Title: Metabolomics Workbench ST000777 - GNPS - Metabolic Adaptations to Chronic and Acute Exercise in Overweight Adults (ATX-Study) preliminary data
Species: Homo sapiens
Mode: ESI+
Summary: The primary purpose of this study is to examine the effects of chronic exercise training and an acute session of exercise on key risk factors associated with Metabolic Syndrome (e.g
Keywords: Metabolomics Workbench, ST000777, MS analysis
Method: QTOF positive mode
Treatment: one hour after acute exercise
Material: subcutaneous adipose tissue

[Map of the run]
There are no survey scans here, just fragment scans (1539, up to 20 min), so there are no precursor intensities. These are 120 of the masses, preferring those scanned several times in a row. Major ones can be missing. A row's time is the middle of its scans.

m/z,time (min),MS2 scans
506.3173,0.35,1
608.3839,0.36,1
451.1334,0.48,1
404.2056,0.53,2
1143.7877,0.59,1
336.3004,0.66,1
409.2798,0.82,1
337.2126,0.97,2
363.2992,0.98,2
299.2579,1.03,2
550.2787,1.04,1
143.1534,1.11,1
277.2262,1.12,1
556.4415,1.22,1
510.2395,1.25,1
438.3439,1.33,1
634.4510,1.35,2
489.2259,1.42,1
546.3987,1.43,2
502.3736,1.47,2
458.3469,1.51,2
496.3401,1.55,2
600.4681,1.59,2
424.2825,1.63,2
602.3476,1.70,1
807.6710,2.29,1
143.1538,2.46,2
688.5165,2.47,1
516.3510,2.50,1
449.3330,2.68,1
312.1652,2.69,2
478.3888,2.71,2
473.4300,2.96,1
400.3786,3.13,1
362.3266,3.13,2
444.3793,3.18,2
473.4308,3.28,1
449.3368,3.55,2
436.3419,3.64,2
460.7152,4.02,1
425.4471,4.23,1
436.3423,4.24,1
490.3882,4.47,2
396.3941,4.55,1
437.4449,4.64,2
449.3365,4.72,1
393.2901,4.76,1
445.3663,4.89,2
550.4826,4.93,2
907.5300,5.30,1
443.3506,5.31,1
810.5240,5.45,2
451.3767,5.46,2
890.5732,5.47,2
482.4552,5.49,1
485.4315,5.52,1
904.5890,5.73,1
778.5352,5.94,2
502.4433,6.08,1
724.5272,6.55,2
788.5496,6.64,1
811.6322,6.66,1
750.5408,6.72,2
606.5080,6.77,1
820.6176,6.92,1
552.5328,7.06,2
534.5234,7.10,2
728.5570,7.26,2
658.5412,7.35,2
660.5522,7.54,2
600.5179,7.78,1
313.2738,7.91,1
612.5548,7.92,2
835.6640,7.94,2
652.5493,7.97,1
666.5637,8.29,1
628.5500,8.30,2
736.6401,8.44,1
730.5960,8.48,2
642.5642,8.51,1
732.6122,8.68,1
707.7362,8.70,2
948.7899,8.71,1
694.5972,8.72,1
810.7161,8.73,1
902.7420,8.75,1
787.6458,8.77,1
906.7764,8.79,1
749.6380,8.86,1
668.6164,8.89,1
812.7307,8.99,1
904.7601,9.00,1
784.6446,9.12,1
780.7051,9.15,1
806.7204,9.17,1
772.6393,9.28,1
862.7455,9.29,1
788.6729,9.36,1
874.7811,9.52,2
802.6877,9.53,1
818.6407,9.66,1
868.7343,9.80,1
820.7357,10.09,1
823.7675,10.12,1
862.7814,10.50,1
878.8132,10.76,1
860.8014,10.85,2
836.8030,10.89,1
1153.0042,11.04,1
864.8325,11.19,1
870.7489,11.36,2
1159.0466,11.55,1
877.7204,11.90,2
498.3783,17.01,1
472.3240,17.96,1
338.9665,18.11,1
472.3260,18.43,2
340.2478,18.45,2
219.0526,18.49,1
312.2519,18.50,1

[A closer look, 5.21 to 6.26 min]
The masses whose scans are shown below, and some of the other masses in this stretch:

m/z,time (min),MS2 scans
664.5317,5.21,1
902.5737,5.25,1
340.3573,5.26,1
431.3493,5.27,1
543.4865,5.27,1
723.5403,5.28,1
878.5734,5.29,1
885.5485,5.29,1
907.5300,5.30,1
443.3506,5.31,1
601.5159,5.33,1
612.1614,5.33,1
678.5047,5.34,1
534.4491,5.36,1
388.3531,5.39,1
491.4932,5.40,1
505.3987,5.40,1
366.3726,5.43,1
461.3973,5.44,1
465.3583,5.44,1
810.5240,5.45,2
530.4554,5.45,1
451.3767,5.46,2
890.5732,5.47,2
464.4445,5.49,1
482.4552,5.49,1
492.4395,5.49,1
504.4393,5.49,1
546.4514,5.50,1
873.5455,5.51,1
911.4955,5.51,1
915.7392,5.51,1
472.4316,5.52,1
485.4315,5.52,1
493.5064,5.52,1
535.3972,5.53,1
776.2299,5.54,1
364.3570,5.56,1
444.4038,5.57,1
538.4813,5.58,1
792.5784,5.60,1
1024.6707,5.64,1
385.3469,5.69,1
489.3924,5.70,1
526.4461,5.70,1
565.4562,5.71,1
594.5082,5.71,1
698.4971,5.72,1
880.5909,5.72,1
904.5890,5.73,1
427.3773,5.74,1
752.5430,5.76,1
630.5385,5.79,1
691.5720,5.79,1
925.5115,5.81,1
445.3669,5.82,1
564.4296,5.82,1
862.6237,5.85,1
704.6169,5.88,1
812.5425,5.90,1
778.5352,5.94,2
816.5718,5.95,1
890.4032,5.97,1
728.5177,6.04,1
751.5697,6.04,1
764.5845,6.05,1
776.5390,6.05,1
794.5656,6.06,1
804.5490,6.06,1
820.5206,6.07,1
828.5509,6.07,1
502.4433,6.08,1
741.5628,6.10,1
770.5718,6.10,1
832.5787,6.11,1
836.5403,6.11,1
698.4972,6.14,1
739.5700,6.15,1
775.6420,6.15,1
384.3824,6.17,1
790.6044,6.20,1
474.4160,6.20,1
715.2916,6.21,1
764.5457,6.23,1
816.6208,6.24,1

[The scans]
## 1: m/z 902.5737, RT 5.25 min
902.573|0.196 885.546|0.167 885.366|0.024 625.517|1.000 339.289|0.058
Ion C47H85NO13P+, likely [M+NH4]+ of C47H81O13P; structure open. Likely class: Glycerophospholipids.
Peaks:
  339.289 C21H39O3+
  885.546 C47H82O13P+ (loss of NH3)
  902.573 C47H85NO13P+ precursor

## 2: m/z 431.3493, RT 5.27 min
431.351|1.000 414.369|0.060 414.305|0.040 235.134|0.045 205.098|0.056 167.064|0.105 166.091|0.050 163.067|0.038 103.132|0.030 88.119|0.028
Ion formula probably C28H47O3+. This scan alone may not settle the call.

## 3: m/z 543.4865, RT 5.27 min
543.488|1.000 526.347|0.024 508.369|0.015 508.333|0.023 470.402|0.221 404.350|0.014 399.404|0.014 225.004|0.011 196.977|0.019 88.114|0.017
Tentative formulas, best first: C35H63N2O2+ 0.14. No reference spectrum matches.

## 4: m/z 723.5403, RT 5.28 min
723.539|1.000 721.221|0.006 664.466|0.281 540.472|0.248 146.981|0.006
Tentatively the lipid SM 34:2;O2 (C39H77N2O6P, [M+Na]+).
Peaks:
  664.466 C36H68NNaO6P+ (loss of C3H9N)
  723.539 C39H77N2NaO6P+ precursor

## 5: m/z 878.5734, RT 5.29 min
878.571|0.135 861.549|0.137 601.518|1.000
Ion C45H85NO13P+, likely [M+NH4]+ of C45H81O13P; structure open. Likely class: Glycerophospholipids.
Peaks:
  601.518 C39H69O4+
  861.549 C45H82O13P+ (loss of NH3)
  878.571 C45H85NO13P+ precursor

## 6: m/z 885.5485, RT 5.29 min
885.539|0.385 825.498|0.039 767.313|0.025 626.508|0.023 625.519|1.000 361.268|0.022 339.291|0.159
Comes out with scan 1, and together they fit one molecule, C47H81O13P, as [M+NH4]+ there and [M+H]+ here. So this ion is probably C47H82O13P+.
Peaks:
  339.291 C21H39O3+
  885.539 C47H82O13P+ precursor

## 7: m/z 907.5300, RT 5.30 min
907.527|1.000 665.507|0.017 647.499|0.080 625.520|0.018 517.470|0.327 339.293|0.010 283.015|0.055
Appears at about the same time as scan 1, and together they fit one molecule, C47H81O13P, as [M+NH4]+ there and [M+Na]+ here. So this ion is probably C47H81NaO13P+.

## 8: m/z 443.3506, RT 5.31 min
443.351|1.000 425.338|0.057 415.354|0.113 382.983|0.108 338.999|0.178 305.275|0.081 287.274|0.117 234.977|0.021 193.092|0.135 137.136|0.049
Ion formula probably C29H47O3+.

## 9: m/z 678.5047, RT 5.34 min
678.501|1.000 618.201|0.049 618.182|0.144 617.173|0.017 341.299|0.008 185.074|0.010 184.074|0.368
Fragments are those of a phosphatidylcholine. Mass fits PC 28:0, C36H72NO8P, as [M+H]+. Sum composition; the individual chains are not resolved.
Peaks:
  184.074 C5H15NO4P+
  678.501 C36H73NO8P+ precursor

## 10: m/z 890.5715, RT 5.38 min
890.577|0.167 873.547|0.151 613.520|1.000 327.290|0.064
Ion C46H85NO13P+, likely [M+NH4]+ of C46H81O13P; structure open. Likely class: Glycerophospholipids.
Peaks:
  327.290 C20H39O3+
  613.520 C40H69O4+
  873.547 C46H82O13P+ (loss of NH3)
  890.577 C46H85NO13P+ precursor

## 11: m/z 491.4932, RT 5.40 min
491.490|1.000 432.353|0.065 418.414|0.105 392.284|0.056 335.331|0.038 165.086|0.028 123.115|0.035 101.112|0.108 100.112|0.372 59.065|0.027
Small ions: 100.112 C6H14N+. Tentative formulas, best first: C32H63N2O+ 0.13. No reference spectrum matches.

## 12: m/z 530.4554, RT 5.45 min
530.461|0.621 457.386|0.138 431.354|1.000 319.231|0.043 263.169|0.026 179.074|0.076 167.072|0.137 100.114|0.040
Tentative formulas, best first: C34H60NO3+ 0.65. If right, neutral C34H59NO3, [M+H]+. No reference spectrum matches.

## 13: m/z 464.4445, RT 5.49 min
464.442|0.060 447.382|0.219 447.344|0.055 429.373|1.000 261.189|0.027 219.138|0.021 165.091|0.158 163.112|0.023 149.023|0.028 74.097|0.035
Ion formula probably C30H58NO2+. Another ion of the same compound would help confirm this. Some main peaks are unassigned, so the spectrum may be mixed.

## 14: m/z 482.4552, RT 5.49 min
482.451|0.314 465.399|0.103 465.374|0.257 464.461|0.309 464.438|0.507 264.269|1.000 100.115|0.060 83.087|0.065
The ion is C30H60NO3+. This scan alone may not settle the call.

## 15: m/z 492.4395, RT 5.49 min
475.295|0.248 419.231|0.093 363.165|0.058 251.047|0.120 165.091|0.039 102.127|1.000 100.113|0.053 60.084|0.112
Ion formula probably C31H58NO3+. This scan alone may not settle the call.

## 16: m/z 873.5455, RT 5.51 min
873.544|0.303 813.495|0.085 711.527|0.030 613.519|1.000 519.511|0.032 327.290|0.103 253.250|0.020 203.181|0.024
Comes out with scan 10, and the two masses fit one molecule, C46H81O13P, as [M+NH4]+ there and [M+H]+ here. The ion is then C46H82O13P+.
Peaks:
  327.290 C20H39O3+
  613.519 C40H69O4+
  813.495 C43H74O12P+ (loss of C3H8O)
  873.544 C46H82O13P+ precursor

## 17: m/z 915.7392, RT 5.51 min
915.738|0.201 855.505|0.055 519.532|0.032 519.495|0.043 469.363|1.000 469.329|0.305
Ion formula probably C58H100NaO6+. This scan alone may not settle the call.
Peaks:
  469.329 C28H46NaO4+
  469.363 C29H50NaO3+
  519.495 C38H63+
  915.738 C58H100NaO6+ precursor

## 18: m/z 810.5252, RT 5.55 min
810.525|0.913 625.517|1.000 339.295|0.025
phosphatidylserine; PS 38:5; C44H76NO10P; [M+H]+.

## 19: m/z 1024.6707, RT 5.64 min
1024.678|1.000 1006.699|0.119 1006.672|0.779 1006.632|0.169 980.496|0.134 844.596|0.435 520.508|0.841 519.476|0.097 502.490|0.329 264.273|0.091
Ion formula probably C52H98NO18+.

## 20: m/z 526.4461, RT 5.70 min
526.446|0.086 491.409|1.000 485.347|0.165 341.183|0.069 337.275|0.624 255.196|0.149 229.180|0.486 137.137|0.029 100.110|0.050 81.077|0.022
diacylglycerol; DG 10:0_18:2; C31H56O5; [M+NH4]+.
Peaks:
  229.180 C13H25O3+
  255.196 C15H27O3+
  337.275 C21H37O3+
  491.409 C31H55O4+ (loss of H2O + NH3)
  526.446 C31H60NO5+ precursor

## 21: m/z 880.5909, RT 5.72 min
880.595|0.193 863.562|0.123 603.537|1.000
Ion C45H87NO13P+, likely [M+NH4]+ of C45H83O13P; structure open. Likely class: Glycerophospholipids.
Peaks:
  603.537 C39H71O4+
  863.562 C45H84O13P+ (loss of NH3)
  880.595 C45H87NO13P+ precursor

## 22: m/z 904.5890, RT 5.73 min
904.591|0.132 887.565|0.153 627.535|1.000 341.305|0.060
Ion C47H87NO13P+, likely [M+NH4]+ of C47H83O13P; structure open. Likely class: Glycerophospholipids.
Peaks:
  341.305 C21H41O3+
  627.535 C41H71O4+
  887.565 C47H84O13P+ (loss of NH3)
  904.591 C47H87NO13P+ precursor

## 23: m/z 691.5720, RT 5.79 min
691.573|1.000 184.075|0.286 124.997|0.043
Ion C38H80N2O6P+, likely [M+H]+ of C38H79N2O6P; structure open. Likely class: Sphingolipids. This scan alone may not settle the call.
Peaks:
  184.075 C12H10NO+
  691.573 C38H80N2O6P+ precursor

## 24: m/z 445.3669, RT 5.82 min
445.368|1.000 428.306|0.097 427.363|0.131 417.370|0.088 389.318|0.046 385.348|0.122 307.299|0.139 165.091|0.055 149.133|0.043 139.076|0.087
Ion formula probably C29H49O3+.

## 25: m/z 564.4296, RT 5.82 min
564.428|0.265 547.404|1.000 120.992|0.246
Ion C30H62NO6S+, likely [M+NH4]+ of C30H58O6S; structure open. This scan alone may not settle the call.
Peaks:
  547.404 C30H59O6S+ (loss of NH3)
  564.428 C30H62NO6S+ precursor
Possible structures for C30H58O6S [M+NH4]+ (probability):
  Propanoic acid, 3,3'-sulfonylbis-, didodecyl ester, CCCCCCCCCCCCOC(=O)CCS(=O)(=O)CCC(=O)OCCCCCCCCCCCC (43%)
  not listed (57%)

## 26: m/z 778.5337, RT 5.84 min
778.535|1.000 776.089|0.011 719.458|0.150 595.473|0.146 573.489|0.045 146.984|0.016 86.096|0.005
Ion formula probably C42H78NNaO8P+.
Peaks:
  146.984 C4H4O4P+
  573.489 C37H65O4+
  595.473 C39H63O4+
  778.535 C42H78NNaO8P+ precursor

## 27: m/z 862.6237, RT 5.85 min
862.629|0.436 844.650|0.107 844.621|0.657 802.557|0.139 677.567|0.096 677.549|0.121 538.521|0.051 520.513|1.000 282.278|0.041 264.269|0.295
The ion is C46H88NO13+. This scan alone may not settle the call.

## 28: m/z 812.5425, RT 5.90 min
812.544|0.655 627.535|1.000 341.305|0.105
Ion formula probably C44H79NO10P+. Likely class: Glycerophospholipids.
Peaks:
  341.305 C21H41O3+
  627.535 C41H71O4+
  812.544 C44H79NO10P+ precursor

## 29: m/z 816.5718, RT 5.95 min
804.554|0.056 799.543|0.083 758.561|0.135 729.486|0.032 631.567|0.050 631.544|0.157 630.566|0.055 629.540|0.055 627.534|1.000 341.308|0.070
[M+NH4]+ of PG 38:4, C44H79O10P (rule-based lipid annotation).
Peaks:
  627.534 C41H71O4+
  630.566 C37H76NO6+
  631.544 C37H76O5P+
  631.567 C41H75O4+

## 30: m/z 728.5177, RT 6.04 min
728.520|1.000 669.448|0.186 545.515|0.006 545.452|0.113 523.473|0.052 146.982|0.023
Ion C38H76NNaO8P+, likely [M+Na]+ of C38H76NO8P; structure open. Likely class: Glycerophospholipids.
Peaks:
  146.982 C2H5NaO4P+
  523.473 C33H63O4+
  545.452 C33H62NaO4+
  669.448 C35H67NaO8P+ (loss of C3H9N)
  728.520 C38H76NNaO8P+ precursor

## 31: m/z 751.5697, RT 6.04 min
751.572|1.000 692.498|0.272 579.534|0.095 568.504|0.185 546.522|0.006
Lipid SM 36:2;O2 (C41H81N2O6P, [M+Na]+); chains and positions are not fixed.
Peaks:
  692.498 C38H72NNaO6P+ (loss of C3H9N)
  751.572 C41H81N2NaO6P+ precursor

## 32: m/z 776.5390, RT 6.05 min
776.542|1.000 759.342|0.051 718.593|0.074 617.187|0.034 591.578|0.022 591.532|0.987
[M+H]+ of PS 35:1, C41H78NO10P (rule-based lipid annotation). Sum composition; the individual chains are not resolved.

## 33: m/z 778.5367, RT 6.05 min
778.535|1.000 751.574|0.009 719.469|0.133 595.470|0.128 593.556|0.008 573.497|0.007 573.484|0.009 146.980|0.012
Ion formula probably C42H78NNaO8P+.

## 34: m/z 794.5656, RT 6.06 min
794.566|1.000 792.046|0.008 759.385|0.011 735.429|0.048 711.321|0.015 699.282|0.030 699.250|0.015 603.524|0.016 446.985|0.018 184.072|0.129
Ion formula probably C45H81NO8P+.

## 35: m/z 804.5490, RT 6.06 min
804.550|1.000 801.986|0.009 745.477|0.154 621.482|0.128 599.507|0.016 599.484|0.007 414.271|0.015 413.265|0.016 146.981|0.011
Ion C44H80NNaO8P+, likely [M+Na]+ of C44H80NO8P; structure open. Likely class: Glycerophospholipids.
Peaks:
  146.981 C2H5NaO4P+
  745.477 C41H71NaO8P+ (loss of C3H9N)
  804.550 C44H80NNaO8P+ precursor

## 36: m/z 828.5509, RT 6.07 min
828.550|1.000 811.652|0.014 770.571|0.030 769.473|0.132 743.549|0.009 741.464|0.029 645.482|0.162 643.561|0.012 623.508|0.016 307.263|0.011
Ion C46H80NNaO8P+, likely [M+Na]+ of C46H80NO8P; structure open.

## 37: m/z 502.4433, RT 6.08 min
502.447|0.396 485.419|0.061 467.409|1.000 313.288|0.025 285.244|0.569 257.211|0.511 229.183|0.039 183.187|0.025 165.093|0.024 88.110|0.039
Level 3: DG 12:0_14:0 | C29H56O5 | [M+NH4]+.
Peaks:
  257.211 C15H29O3+
  285.244 C17H33O3+
  467.409 C29H55O4+ (loss of H2O + NH3)
  485.419 C29H57O5+ (loss of NH3)
  502.447 C29H60NO5+ precursor

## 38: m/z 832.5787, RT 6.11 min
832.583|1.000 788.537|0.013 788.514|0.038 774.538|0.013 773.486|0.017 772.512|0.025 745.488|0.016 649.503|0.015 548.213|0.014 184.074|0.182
Lipid: PC 40:7 (C48H82NO8P, [M+H]+).
Peaks:
  184.074 C5H15NO4P+
  832.583 C48H83NO8P+ precursor

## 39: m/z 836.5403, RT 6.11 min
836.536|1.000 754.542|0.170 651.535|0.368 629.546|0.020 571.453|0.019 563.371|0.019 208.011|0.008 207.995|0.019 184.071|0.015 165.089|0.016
Lipid: PS 40:6 (C46H78NO10P, [M+H]+).
Peaks:
  563.371 C29H56O8P+
  754.542 C42H77NO8P+ (loss of C4H2O2)
  836.536 C46H79NO10P+ precursor

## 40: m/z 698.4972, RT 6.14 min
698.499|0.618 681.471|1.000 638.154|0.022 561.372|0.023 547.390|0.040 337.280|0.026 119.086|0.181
Ion formula probably C42H68NO7+.
Peaks:
  119.086 C9H11+
  681.471 C42H65O7+ (loss of NH3)
  698.499 C42H68NO7+ precursor
Possible structures for C42H64O7 [M+NH4]+ (probability):
  CCCCCCCCCCCCCCCCCC(=O)OCC(O)C1OC(c2ccc(C)c(C)c2)OC2COC(c3ccc(C)c(C)c3)OC21 (14%)
  not listed (86%)

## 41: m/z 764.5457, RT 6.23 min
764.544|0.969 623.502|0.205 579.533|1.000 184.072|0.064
The ion is C40H79NO10P+. Likely class: Glycerophospholipids.
Peaks:
  579.533 C37H71O4+
  623.502 C34H72O7P+
  764.544 C40H79NO10P+ precursor

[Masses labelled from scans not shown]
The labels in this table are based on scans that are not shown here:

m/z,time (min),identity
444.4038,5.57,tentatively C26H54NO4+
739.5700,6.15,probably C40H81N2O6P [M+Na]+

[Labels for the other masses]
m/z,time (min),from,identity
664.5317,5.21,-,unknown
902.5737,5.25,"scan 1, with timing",probably [M+NH4]+ of the molecule that gives 885.5485 (C47H81O13P)
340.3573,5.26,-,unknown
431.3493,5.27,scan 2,tentatively C28H47O3+
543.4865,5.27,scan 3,unknown
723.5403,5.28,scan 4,"tentatively SM 34:2;O2, C39H77N2O6P [M+Na]+"
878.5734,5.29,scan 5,probably C45H81O13P [M+NH4]+
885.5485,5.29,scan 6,probably C47H81O13P [M+H]+
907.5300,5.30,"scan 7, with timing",probably [M+Na]+ of the molecule that gives 885.5485 (C47H81O13P)
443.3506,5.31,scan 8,tentatively C29H47O3+
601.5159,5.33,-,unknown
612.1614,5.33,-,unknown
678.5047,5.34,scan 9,"PC 28:0, C36H72NO8P [M+H]+"
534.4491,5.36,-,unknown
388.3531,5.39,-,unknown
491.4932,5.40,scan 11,unknown
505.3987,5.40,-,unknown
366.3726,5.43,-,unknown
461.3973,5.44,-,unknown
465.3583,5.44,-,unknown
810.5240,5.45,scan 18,"PS 38:5, C44H76NO10P [M+H]+"
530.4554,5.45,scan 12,unknown
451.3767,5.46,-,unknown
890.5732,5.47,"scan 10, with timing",probably [M+NH4]+ of the molecule that gives 873.5455 (C46H81O13P)
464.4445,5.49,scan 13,tentatively C30H58NO2+ (the spectrum may be mixed)
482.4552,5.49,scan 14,probably C30H60NO3+
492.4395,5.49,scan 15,tentatively C31H58NO3+
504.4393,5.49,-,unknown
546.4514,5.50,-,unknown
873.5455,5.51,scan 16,probably C46H81O13P [M+H]+
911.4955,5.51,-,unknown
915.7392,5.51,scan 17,tentatively C58H100NaO6+
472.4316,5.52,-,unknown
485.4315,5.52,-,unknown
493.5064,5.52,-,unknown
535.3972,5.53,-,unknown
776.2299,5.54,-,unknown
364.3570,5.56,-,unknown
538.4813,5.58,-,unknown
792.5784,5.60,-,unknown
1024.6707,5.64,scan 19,tentatively C52H98NO18+
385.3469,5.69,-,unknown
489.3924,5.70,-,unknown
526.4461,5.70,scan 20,"DG 10:0_18:2, C31H56O5 [M+NH4]+"
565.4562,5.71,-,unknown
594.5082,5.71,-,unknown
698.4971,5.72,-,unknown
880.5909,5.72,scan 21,probably C45H83O13P [M+NH4]+
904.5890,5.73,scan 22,probably C47H83O13P [M+NH4]+
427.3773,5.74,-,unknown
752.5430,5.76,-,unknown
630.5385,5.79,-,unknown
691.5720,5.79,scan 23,probably C38H79N2O6P [M+H]+
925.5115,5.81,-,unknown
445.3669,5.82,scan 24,tentatively C29H49O3+
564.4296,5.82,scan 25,probably C30H58O6S [M+NH4]+
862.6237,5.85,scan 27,probably C46H88NO13+
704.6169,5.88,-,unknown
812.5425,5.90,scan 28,tentatively C44H79NO10P+
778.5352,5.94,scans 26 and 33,tentatively C42H78NNaO8P+
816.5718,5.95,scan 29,"PG 38:4 or its isomer BMP, C44H79O10P [M+NH4]+"
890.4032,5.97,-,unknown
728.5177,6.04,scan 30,probably C38H76NO8P [M+Na]+
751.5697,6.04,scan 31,"SM 36:2;O2, C41H81N2O6P [M+Na]+"
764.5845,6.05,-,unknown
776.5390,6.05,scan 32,"PS 35:1, C41H78NO10P [M+H]+"
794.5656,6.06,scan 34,tentatively C45H81NO8P+
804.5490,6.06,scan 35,probably C44H80NO8P [M+Na]+
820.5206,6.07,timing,probably [M+K]+ of the molecule that gives 804.5490 (C44H80NO8P)
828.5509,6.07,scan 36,probably C46H80NO8P [M+Na]+
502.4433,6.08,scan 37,"DG 12:0_14:0, C29H56O5 [M+NH4]+"
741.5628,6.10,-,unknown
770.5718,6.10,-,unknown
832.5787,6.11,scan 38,"PC 40:7, C48H82NO8P [M+H]+"
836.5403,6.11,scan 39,"PS 40:6, C46H78NO10P [M+H]+"
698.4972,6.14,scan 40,tentatively C42H68NO7+
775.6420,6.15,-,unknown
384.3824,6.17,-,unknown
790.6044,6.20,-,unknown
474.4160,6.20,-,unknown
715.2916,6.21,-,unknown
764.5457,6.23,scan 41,C40H79NO10P+
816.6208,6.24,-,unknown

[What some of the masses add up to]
- At 5.29 min, 3 masses probably come from one molecule, C47H81O13P: 885.5485 [M+H]+, 907.5300 [M+Na]+ and 902.5737 [M+NH4]+.
- At 5.51 min, 2 masses probably come from one molecule, C46H81O13P: 873.5455 [M+H]+ and 890.5732 [M+NH4]+.
- At 6.06 min, 2 masses probably come from one molecule, C44H80NO8P: 804.5490 [M+Na]+ and 820.5206 [M+K]+.